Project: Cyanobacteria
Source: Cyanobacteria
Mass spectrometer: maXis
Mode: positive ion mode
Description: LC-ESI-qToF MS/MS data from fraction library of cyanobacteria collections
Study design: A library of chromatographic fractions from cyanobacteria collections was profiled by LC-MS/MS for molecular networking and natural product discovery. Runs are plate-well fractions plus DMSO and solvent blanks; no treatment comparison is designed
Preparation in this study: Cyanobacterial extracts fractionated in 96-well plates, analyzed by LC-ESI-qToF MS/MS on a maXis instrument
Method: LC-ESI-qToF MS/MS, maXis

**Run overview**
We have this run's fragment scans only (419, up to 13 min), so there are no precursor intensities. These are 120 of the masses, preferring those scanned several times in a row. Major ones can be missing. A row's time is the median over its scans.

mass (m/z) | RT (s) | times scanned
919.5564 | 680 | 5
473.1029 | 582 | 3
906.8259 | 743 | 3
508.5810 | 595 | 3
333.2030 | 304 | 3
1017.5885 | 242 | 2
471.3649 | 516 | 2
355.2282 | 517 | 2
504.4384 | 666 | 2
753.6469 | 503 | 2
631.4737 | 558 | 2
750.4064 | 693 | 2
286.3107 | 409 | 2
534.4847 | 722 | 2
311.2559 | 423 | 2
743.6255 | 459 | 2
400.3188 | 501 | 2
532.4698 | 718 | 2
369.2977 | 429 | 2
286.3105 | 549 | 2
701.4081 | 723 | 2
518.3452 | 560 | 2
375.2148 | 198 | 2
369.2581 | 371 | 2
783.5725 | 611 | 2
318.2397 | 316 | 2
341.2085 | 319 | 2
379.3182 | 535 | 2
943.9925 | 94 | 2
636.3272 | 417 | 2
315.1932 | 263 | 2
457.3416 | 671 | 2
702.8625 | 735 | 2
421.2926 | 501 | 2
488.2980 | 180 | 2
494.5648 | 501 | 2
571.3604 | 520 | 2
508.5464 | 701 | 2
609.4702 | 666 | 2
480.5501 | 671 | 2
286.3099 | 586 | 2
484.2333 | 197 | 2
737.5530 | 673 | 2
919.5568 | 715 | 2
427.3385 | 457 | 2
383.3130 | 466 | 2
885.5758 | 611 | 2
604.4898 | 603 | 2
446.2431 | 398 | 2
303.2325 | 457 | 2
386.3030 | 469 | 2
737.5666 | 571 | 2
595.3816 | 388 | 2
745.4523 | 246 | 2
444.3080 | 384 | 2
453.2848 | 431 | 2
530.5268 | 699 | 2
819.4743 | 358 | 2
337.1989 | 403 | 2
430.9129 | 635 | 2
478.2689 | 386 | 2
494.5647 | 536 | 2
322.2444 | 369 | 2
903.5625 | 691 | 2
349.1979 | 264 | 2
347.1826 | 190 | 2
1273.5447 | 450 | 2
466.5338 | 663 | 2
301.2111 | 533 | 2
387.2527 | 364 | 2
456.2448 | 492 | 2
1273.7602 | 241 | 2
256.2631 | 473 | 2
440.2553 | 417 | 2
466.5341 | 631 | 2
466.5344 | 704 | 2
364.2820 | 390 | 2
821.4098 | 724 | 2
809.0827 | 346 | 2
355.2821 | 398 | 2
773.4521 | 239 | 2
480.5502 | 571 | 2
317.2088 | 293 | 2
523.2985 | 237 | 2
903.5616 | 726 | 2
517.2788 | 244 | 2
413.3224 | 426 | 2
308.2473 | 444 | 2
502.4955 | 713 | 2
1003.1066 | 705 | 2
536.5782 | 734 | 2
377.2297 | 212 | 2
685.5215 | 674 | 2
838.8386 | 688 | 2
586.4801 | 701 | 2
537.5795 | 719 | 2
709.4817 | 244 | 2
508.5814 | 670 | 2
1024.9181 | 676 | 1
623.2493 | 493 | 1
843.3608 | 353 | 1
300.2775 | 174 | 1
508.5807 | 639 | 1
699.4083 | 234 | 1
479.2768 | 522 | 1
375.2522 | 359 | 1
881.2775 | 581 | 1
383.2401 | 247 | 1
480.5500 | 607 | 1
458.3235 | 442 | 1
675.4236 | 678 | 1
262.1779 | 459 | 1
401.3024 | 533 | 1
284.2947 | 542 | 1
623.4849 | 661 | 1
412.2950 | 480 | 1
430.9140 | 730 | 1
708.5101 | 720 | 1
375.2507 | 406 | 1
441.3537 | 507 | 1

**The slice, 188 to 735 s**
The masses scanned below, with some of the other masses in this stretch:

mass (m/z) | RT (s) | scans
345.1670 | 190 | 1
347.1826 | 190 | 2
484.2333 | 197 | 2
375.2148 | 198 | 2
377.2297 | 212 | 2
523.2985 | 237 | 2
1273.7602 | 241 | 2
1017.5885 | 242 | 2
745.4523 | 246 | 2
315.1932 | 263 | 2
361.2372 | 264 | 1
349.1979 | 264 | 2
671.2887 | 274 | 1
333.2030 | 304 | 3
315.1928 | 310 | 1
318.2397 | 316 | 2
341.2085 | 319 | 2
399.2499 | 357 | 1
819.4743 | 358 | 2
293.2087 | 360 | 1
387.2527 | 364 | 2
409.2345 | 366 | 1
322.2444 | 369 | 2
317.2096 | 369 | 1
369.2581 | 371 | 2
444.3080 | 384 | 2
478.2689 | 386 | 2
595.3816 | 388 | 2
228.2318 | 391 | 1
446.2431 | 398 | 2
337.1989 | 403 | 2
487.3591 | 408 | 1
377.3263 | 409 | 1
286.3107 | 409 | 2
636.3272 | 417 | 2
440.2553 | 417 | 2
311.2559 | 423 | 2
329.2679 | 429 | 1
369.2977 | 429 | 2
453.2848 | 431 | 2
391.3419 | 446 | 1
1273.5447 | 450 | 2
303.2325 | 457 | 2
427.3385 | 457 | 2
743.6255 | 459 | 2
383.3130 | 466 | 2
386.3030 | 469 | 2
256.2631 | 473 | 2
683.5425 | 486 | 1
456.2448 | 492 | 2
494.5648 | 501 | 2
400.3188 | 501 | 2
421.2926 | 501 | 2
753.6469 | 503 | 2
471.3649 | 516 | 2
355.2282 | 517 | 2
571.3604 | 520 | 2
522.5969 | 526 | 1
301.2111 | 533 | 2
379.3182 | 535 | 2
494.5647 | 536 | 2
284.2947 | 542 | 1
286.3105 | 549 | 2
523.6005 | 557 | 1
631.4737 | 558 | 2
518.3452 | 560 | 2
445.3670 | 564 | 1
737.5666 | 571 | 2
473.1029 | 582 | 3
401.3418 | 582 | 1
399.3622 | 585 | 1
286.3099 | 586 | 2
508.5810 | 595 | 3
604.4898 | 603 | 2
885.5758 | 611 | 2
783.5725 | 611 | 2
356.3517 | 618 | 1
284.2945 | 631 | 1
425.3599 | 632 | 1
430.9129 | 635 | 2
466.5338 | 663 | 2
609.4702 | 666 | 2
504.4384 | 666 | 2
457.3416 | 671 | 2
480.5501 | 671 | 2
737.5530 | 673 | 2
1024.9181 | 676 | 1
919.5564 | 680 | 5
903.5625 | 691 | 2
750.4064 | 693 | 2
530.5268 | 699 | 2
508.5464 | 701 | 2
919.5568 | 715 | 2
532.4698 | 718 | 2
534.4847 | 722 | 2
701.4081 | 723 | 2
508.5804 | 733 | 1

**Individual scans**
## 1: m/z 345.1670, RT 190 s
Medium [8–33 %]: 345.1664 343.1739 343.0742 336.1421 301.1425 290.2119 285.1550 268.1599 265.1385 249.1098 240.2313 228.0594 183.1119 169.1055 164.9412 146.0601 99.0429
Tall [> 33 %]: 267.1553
Tentative composition C20H25O5+. This scan alone may not settle the call. Much of the strong signal is not assigned to this ion.

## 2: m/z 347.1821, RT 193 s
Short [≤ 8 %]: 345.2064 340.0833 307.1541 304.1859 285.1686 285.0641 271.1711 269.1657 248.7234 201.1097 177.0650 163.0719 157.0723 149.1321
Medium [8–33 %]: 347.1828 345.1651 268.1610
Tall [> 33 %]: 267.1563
Tentative composition C18H28NaO5+. Another ion of the same compound would help confirm this. Estimated probability 0.65.
Peak formulas, by exact mass:
163.0719 C8H12NaO2+ (loss of C10H16O3)
271.1711 C18H23O2+
347.1828 C18H28NaO5+ (precursor)

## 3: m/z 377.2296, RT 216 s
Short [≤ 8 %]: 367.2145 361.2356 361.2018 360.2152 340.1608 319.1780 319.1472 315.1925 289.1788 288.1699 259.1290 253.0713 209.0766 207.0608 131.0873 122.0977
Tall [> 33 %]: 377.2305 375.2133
Tentative composition C20H34NaO5+. Another ion of the same compound would help confirm this.

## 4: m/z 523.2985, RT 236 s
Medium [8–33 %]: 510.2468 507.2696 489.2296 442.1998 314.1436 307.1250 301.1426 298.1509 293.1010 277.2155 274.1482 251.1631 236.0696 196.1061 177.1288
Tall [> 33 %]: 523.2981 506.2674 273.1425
Tentative composition C30H44NaO6+. Another ion of the same compound would help confirm this.

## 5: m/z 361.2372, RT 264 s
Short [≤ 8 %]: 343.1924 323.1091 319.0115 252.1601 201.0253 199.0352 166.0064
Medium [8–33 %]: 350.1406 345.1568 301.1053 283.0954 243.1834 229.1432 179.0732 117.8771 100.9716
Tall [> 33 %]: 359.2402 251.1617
Tentative composition C22H33O4+. This scan alone may not settle the call. Much of the strong signal is not assigned to this ion.

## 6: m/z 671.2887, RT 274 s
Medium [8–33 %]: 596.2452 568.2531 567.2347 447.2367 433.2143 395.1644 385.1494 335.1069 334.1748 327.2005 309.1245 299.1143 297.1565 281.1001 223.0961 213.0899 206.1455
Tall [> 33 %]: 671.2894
Likely formula C30H48O15 ([M+Na]+, ion C30H48NaO15+). This scan alone may not settle the call. Estimated probability 0.79.
Peak formulas, by exact mass:
297.1565 C12H25O8+
299.1143 C14H19O7+
327.2005 C14H31O8+
395.1644 C18H28NaO8+
433.2143 C22H34NaO7+
671.2894 C30H48NaO15+ (precursor)

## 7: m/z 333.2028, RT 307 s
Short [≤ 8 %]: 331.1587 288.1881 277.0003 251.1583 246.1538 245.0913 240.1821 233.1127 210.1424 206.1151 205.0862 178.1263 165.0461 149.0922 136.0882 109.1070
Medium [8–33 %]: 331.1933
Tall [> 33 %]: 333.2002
Tentative composition C18H30NaO4+. This scan alone may not settle the call.

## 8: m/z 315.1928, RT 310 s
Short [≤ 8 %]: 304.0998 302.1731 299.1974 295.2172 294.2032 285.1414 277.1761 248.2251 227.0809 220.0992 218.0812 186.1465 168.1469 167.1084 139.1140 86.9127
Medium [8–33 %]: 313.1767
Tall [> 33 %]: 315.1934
Tentative composition C18H28NaO3+. Another ion of the same compound would help confirm this.

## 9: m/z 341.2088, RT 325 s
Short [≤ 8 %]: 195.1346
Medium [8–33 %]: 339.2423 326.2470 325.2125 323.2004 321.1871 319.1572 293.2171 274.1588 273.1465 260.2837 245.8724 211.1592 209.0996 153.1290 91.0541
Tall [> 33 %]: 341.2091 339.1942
Tentative composition C20H30NaO3+. Another ion of the same compound would help confirm this.

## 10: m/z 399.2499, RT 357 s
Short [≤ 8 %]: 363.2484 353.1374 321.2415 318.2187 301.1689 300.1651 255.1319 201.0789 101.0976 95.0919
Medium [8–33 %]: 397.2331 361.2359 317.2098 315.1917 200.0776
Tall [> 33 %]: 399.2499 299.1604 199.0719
[M+H]+ of C18H39O7P; a weak lead is Tri(butoxyethyl)phosphate, CCCCOCCOP(=O)(OCCOCCCC)OCCOCCCC or something close to it. Estimated probability 0.52.
Peak formulas, by exact mass:
101.0976 C6H13O+
199.0719 C6H16O5P+
299.1604 C12H28O6P+ (loss of C6H12O)
315.1917 C13H32O6P+ (loss of C5H8O)
399.2499 C18H40O7P+ (precursor)
Possible structures for C18H39O7P [M+H]+ (probability):
Tri(butoxyethyl)phosphate, CCCCOCCOP(=O)(OCCOCCCC)OCCOCCCC (55%)
tris[1-(2-methylpropoxy)ethyl] phosphate, CC(C)COC(C)OP(=O)(OC(C)OCC(C)C)OC(C)OCC(C)C (14%)
something else (31%)

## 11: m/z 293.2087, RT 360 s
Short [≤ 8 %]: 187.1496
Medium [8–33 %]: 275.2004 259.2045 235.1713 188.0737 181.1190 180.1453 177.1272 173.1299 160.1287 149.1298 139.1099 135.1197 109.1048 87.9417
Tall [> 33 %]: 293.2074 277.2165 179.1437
Tentative composition C18H29O3+. This scan alone may not settle the call.

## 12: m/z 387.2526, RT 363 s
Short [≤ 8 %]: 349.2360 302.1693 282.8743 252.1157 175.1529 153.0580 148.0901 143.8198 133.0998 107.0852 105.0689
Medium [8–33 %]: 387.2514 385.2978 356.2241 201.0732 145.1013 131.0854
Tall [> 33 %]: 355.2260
Likely formula C24H34O4 ([M+H]+, ion C24H35O4+). This scan alone may not settle the call. Estimated probability 0.72.
Peak formulas, by exact mass:
105.0689 C8H9+
107.0852 C8H11+
131.0854 C10H11+
133.0998 C10H13+
145.1013 C11H13+
349.2360 C21H33O4+ (loss of C3H2)
355.2260 C23H31O3+ (loss of CH4O)
387.2514 C24H35O4+ (precursor)

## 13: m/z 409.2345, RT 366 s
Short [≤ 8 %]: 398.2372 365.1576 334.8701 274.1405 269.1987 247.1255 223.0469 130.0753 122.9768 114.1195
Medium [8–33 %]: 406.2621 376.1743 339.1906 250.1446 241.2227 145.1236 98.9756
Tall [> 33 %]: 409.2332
Comes out with scan 12, and the two masses fit one molecule, C24H34O4, as [M+H]+ there and [M+Na]+ here. That would make the ion C24H34NaO4+.

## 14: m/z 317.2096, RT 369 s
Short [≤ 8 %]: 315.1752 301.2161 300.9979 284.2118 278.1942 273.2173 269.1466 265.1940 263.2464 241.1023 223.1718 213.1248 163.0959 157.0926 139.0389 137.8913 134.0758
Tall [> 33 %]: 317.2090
Tentative composition C20H29O3+. This scan alone may not settle the call.

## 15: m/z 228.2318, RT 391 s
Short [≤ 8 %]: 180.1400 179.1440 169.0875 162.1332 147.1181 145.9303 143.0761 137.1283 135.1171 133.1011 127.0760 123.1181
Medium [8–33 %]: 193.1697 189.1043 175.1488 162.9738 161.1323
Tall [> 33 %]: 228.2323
Tentative composition C14H30NO+. This scan alone may not settle the call.

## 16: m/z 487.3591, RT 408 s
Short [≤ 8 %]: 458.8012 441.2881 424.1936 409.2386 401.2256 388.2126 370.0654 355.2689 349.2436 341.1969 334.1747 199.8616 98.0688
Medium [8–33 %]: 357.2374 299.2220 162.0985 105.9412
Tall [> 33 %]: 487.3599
Tentative composition C25H52NaO7+. Another ion of the same compound would help confirm this.

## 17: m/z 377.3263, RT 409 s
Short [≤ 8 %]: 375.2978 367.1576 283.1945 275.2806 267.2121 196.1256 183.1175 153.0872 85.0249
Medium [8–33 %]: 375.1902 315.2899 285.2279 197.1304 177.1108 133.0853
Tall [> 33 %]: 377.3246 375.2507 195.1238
Likely formula C21H44O5 ([M+H]+, ion C21H45O5+). Estimated probability 0.81.
Peak formulas, by exact mass:
195.1238 C8H19O5+ (loss of C13H26)
315.2899 C19H39O3+ (loss of C2H6O2)
377.3246 C21H45O5+ (precursor)
Possible structures for C21H44O5 [M+H]+ (probability):
2-[2-[2-(2-tridecoxyethoxy)ethoxy]ethoxy]ethanol, CCCCCCCCCCCCCOCCOCCOCCOCCO (38%)
2-[2-[2-(2-tridecan-6-yloxyethoxy)ethoxy]ethoxy]ethanol, CCCCCCCC(CCCCC)OCCOCCOCCOCCO (8%)
2-[2-[2-(2-tridecan-7-yloxyethoxy)ethoxy]ethoxy]ethanol, CCCCCCC(CCCCCC)OCCOCCOCCOCCO (8%)
2-[2-[2-(2-tridecan-5-yloxyethoxy)ethoxy]ethoxy]ethanol, CCCCCCCCC(CCCC)OCCOCCOCCOCCO (6%)
something else (40%)

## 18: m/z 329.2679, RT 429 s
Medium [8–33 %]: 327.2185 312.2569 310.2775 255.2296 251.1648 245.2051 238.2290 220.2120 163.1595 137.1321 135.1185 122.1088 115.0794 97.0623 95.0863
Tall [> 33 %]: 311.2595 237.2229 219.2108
Likely the lipid MG 16:1 (C19H36O4, [M+H]+). Estimated probability 0.74.
Peak formulas, by exact mass:
95.0863 C7H11+
135.1185 C10H15+
137.1321 C10H17+ (loss of C9H20O4)
219.2108 C16H27+
237.2229 C16H29O+ (loss of C3H8O3)
255.2296 C16H31O2+ (loss of C3H6O2)
311.2595 C19H35O3+ (loss of H2O)

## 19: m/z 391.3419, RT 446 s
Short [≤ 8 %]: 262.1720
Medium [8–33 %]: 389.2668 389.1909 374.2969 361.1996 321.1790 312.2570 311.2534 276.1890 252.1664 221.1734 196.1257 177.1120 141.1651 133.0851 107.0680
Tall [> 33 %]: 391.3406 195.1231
Likely formula C22H46O5 ([M+H]+, ion C22H47O5+). Estimated probability 0.75.
Peak formulas, by exact mass:
141.1651 C10H21+
195.1231 C8H19O5+ (loss of C14H28)
221.1734 C11H25O4+ (loss of C11H22O)
391.3406 C22H47O5+ (precursor)
Possible structures for C22H46O5 [M+H]+ (probability):
2-[2-[2-(2-tetradecoxyethoxy)ethoxy]ethoxy]ethanol, CCCCCCCCCCCCCCOCCOCCOCCOCCO (38%)
2-[2-[2-(2-tetradecan-7-yloxyethoxy)ethoxy]ethoxy]ethanol, CCCCCCCC(CCCCCC)OCCOCCOCCOCCO (9%)
2-[2-[2-(2-tetradecan-6-yloxyethoxy)ethoxy]ethoxy]ethanol, CCCCCCCCC(CCCCC)OCCOCCOCCOCCO (9%)
2-[2-[2-(2-tetradecan-4-yloxyethoxy)ethoxy]ethoxy]ethanol, CCCCCCCCCCC(CCC)OCCOCCOCCOCCO (6%)
1-[2-[2-[2-(2-hexoxyethoxy)ethoxy]ethoxy]ethoxy]octane, CCCCCCCCOCCOCCOCCOCCOCCCCCC (3%)
something else (35%)

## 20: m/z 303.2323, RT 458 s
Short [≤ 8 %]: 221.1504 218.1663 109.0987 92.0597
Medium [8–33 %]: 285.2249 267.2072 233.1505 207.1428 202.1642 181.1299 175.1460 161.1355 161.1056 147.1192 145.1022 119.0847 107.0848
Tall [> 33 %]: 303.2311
Ion formula C20H31O2+; adduct and structure open.

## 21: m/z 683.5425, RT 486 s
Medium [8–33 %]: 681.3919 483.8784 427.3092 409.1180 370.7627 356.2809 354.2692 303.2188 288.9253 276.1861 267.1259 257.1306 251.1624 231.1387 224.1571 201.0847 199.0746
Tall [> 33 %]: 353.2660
Tentative composition C38H76NaO8+. This scan alone may not settle the call. Estimated probability 0.78.
Peak formulas, by exact mass:
231.1387 C15H19O2+
303.2188 C16H31O5+

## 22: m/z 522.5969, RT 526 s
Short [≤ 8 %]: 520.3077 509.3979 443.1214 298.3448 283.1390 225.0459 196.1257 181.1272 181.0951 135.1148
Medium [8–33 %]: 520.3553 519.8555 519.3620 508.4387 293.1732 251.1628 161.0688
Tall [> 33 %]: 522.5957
Tentative composition C36H76N+. This scan alone may not settle the call.

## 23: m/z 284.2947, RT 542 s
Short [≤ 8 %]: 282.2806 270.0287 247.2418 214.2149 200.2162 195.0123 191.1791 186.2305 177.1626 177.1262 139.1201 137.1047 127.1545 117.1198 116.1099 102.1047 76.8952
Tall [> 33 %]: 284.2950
Tentative composition C18H38NO+.

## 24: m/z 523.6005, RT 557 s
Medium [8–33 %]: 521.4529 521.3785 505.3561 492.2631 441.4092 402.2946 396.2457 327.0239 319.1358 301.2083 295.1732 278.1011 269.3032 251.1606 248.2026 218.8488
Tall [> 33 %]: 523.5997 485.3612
Tentative composition C36H76N+. The selected precursor is its M+1 isotope peak.

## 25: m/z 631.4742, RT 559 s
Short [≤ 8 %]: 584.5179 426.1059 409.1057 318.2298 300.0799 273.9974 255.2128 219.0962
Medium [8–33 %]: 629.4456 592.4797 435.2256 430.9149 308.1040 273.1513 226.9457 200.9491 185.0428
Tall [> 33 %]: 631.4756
Tentative composition C37H68KO5+. Another ion of the same compound would help confirm this.

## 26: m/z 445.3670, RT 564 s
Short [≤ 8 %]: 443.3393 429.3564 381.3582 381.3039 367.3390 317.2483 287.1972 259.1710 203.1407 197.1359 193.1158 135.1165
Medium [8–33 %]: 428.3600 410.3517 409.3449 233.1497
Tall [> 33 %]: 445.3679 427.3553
Tentative composition C29H49O3+. Estimated probability 0.83.
Peak formulas, by exact mass:
135.1165 C10H15+
203.1407 C14H19O+
259.1710 C17H23O2+ (loss of C12H26O)
287.1972 C19H27O2+ (loss of C10H22O)
317.2483 C21H33O2+ (loss of C8H16O)
367.3390 C27H43+ (loss of C2H6O3)
409.3449 C29H45O+ (loss of 2 H2O)
427.3553 C29H47O2+ (loss of H2O)
445.3679 C29H49O3+ (precursor)
Possible structures for C29H48O3 [M+H]+ (probability):
23-methylergosta-7, 22-diene-3beta, 5alpha, 6beta-triol, CC(=CC(C)C1CCC2C3=CC(O)C4(O)CC(O)CCC4(C)C3CCC21C)C(C)C(C)C (9%)
CCC(CCC(C)C1CCC2=C3C(O)C4OC45CC(O)CCC5(C)C3CCC21C)C(C)C (4%)
globosterol, CC(C)C(C)CC=CC(C)C1CCC2C3=CC(O)C4(O)CC(O)CCC4(C)C3CCC21C (4%)
something else (83%)

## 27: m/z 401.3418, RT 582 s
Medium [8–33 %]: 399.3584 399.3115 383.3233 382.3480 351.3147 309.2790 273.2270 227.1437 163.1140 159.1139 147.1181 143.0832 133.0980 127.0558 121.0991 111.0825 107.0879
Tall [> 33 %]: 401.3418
Tentative composition C27H45O2+.

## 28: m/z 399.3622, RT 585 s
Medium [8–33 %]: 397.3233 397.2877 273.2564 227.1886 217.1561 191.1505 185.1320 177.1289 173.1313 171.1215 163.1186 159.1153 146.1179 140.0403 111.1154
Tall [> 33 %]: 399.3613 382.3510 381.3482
Tentative composition C28H47O+. This scan alone may not settle the call.

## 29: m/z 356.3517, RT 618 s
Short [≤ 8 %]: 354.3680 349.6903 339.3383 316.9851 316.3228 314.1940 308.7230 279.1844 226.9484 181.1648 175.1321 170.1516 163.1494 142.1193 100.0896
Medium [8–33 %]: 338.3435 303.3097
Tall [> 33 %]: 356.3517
Tentative composition C22H46NO2+.

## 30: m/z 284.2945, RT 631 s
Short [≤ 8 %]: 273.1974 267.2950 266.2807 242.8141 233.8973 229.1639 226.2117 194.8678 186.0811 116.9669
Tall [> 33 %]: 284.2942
Tentative composition C18H38NO+. This scan alone may not settle the call.

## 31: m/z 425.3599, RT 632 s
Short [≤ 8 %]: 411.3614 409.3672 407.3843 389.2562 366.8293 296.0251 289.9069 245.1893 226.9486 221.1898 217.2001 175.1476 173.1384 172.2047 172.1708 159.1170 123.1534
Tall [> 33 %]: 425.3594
Tentative composition C24H50NaO4+. Another ion of the same compound would help confirm this.

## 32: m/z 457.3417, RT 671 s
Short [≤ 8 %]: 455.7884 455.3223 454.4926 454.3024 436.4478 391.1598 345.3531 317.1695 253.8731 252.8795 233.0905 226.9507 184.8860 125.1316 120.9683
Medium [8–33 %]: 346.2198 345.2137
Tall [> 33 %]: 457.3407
[M+Na]+ of C24H51O4P; best candidate, uncertain: Tris(2-ethylhexyl)phosphate, CCCCC(CC)COP(=O)(OCC(CC)CCCC)OCC(CC)CCCC.

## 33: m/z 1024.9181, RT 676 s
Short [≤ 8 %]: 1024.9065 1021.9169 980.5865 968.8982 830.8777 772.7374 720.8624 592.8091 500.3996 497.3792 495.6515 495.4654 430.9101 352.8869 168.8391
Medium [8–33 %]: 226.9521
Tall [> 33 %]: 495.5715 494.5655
Tentative composition C66H122NO6+. This scan alone may not settle the call. Estimated probability 0.67.
Peak formulas, by exact mass:
494.5655 C34H72N+
772.7374 C47H98NO6+
968.8982 C63H118NO5+ (loss of C3H4O)

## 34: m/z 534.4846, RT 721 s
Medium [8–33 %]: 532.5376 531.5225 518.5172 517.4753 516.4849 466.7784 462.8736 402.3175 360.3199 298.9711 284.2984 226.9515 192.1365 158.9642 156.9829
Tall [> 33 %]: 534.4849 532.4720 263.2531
Tentative composition C34H64NO3+. This scan alone may not settle the call.

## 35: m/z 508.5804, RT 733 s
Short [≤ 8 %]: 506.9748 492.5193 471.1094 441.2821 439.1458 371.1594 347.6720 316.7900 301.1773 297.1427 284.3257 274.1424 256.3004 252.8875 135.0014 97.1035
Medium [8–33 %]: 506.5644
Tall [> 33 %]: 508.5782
Tentative composition C35H74N+.

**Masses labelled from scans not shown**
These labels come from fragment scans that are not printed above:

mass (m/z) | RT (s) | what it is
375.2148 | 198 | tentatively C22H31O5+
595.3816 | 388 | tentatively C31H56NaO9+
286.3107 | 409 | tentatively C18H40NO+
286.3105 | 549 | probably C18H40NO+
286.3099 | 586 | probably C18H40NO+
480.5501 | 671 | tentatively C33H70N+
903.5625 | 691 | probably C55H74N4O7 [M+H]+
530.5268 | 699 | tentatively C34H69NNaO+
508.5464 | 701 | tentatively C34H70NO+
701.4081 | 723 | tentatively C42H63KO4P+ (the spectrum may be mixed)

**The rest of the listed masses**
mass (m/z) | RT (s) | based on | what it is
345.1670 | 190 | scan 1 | tentatively C20H25O5+ (the spectrum may be mixed)
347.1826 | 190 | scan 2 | tentatively C18H28NaO5+
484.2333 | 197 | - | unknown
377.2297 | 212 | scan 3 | tentatively C20H34NaO5+
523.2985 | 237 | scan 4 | tentatively C30H44NaO6+
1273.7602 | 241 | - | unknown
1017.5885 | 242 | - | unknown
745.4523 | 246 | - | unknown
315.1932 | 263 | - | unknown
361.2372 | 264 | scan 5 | tentatively C22H33O4+ (the spectrum may be mixed)
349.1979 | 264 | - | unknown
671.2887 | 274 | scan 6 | probably C30H48O15 [M+Na]+
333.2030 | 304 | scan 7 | tentatively C18H30NaO4+
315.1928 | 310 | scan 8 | tentatively C18H28NaO3+
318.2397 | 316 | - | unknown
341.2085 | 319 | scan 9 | tentatively C20H30NaO3+
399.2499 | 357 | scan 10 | tentatively Tri(butoxyethyl)phosphate or an isomer, C18H39O7P [M+H]+, usually a lab contaminant
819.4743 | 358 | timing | probably [2M+Na]+ of the molecule that gives 399.2499 (tentatively Tri(butoxyethyl)phosphate or an isomer), usually a lab contaminant
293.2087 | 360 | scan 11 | tentatively C18H29O3+
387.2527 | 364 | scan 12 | probably C24H34O4 [M+H]+
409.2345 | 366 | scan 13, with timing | probably [M+Na]+ of the molecule that gives 387.2527 (C24H34O4)
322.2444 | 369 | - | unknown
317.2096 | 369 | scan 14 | tentatively C20H29O3+
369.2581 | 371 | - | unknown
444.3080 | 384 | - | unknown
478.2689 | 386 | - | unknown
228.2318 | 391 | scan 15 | tentatively C14H30NO+
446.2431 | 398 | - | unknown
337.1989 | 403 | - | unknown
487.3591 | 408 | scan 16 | tentatively C25H52NaO7+
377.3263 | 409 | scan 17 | probably C21H44O5 [M+H]+
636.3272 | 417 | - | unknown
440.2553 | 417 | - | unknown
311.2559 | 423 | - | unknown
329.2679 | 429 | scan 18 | likely MG 16:1, C19H36O4 [M+H]+
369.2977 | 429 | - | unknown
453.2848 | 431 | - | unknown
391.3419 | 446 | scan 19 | probably C22H46O5 [M+H]+
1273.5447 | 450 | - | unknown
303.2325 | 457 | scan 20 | probably C20H31O2+
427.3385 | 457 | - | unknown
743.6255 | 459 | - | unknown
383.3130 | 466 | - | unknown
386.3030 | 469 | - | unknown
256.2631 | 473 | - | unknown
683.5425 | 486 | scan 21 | tentatively C38H76NaO8+
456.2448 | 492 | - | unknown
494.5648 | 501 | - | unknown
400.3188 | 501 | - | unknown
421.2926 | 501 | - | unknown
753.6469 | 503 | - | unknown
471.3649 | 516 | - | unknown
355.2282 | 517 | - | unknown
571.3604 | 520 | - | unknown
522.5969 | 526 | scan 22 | tentatively C36H76N+
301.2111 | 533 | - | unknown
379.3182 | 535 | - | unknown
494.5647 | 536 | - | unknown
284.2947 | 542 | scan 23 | tentatively C18H38NO+
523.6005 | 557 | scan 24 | perhaps an isotope peak of C36H76N+
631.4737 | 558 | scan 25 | tentatively C37H68KO5+
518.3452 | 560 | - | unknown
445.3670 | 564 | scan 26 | tentatively C29H49O3+
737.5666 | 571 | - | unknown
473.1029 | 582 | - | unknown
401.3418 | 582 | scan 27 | tentatively C27H45O2+
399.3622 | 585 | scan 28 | tentatively C28H47O+
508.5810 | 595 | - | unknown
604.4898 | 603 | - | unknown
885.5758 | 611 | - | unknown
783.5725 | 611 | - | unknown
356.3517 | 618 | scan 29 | tentatively C22H46NO2+
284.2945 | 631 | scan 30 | tentatively C18H38NO+
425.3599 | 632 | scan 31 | tentatively C24H50NaO4+
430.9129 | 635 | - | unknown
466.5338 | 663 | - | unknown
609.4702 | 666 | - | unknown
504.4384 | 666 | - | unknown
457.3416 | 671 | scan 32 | tentatively Tris(2-ethylhexyl)phosphate, C24H51O4P [M+Na]+, usually a lab contaminant
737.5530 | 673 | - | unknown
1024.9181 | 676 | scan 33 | tentatively C66H122NO6+
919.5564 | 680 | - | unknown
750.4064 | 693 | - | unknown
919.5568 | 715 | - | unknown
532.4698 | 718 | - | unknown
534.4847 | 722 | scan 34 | tentatively C34H64NO3+
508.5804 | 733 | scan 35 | tentatively C35H74N+

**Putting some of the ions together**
- At 357 s, 2 masses probably come from one molecule, tentatively Tri(butoxyethyl)phosphate or an isomer (C18H39O7P), usually a lab contaminant: 399.2499 [M+H]+ and 819.4743 [2M+Na]+.
- At 364 s, 2 masses probably come from one molecule, C24H34O4: 387.2527 [M+H]+ and 409.2345 [M+Na]+.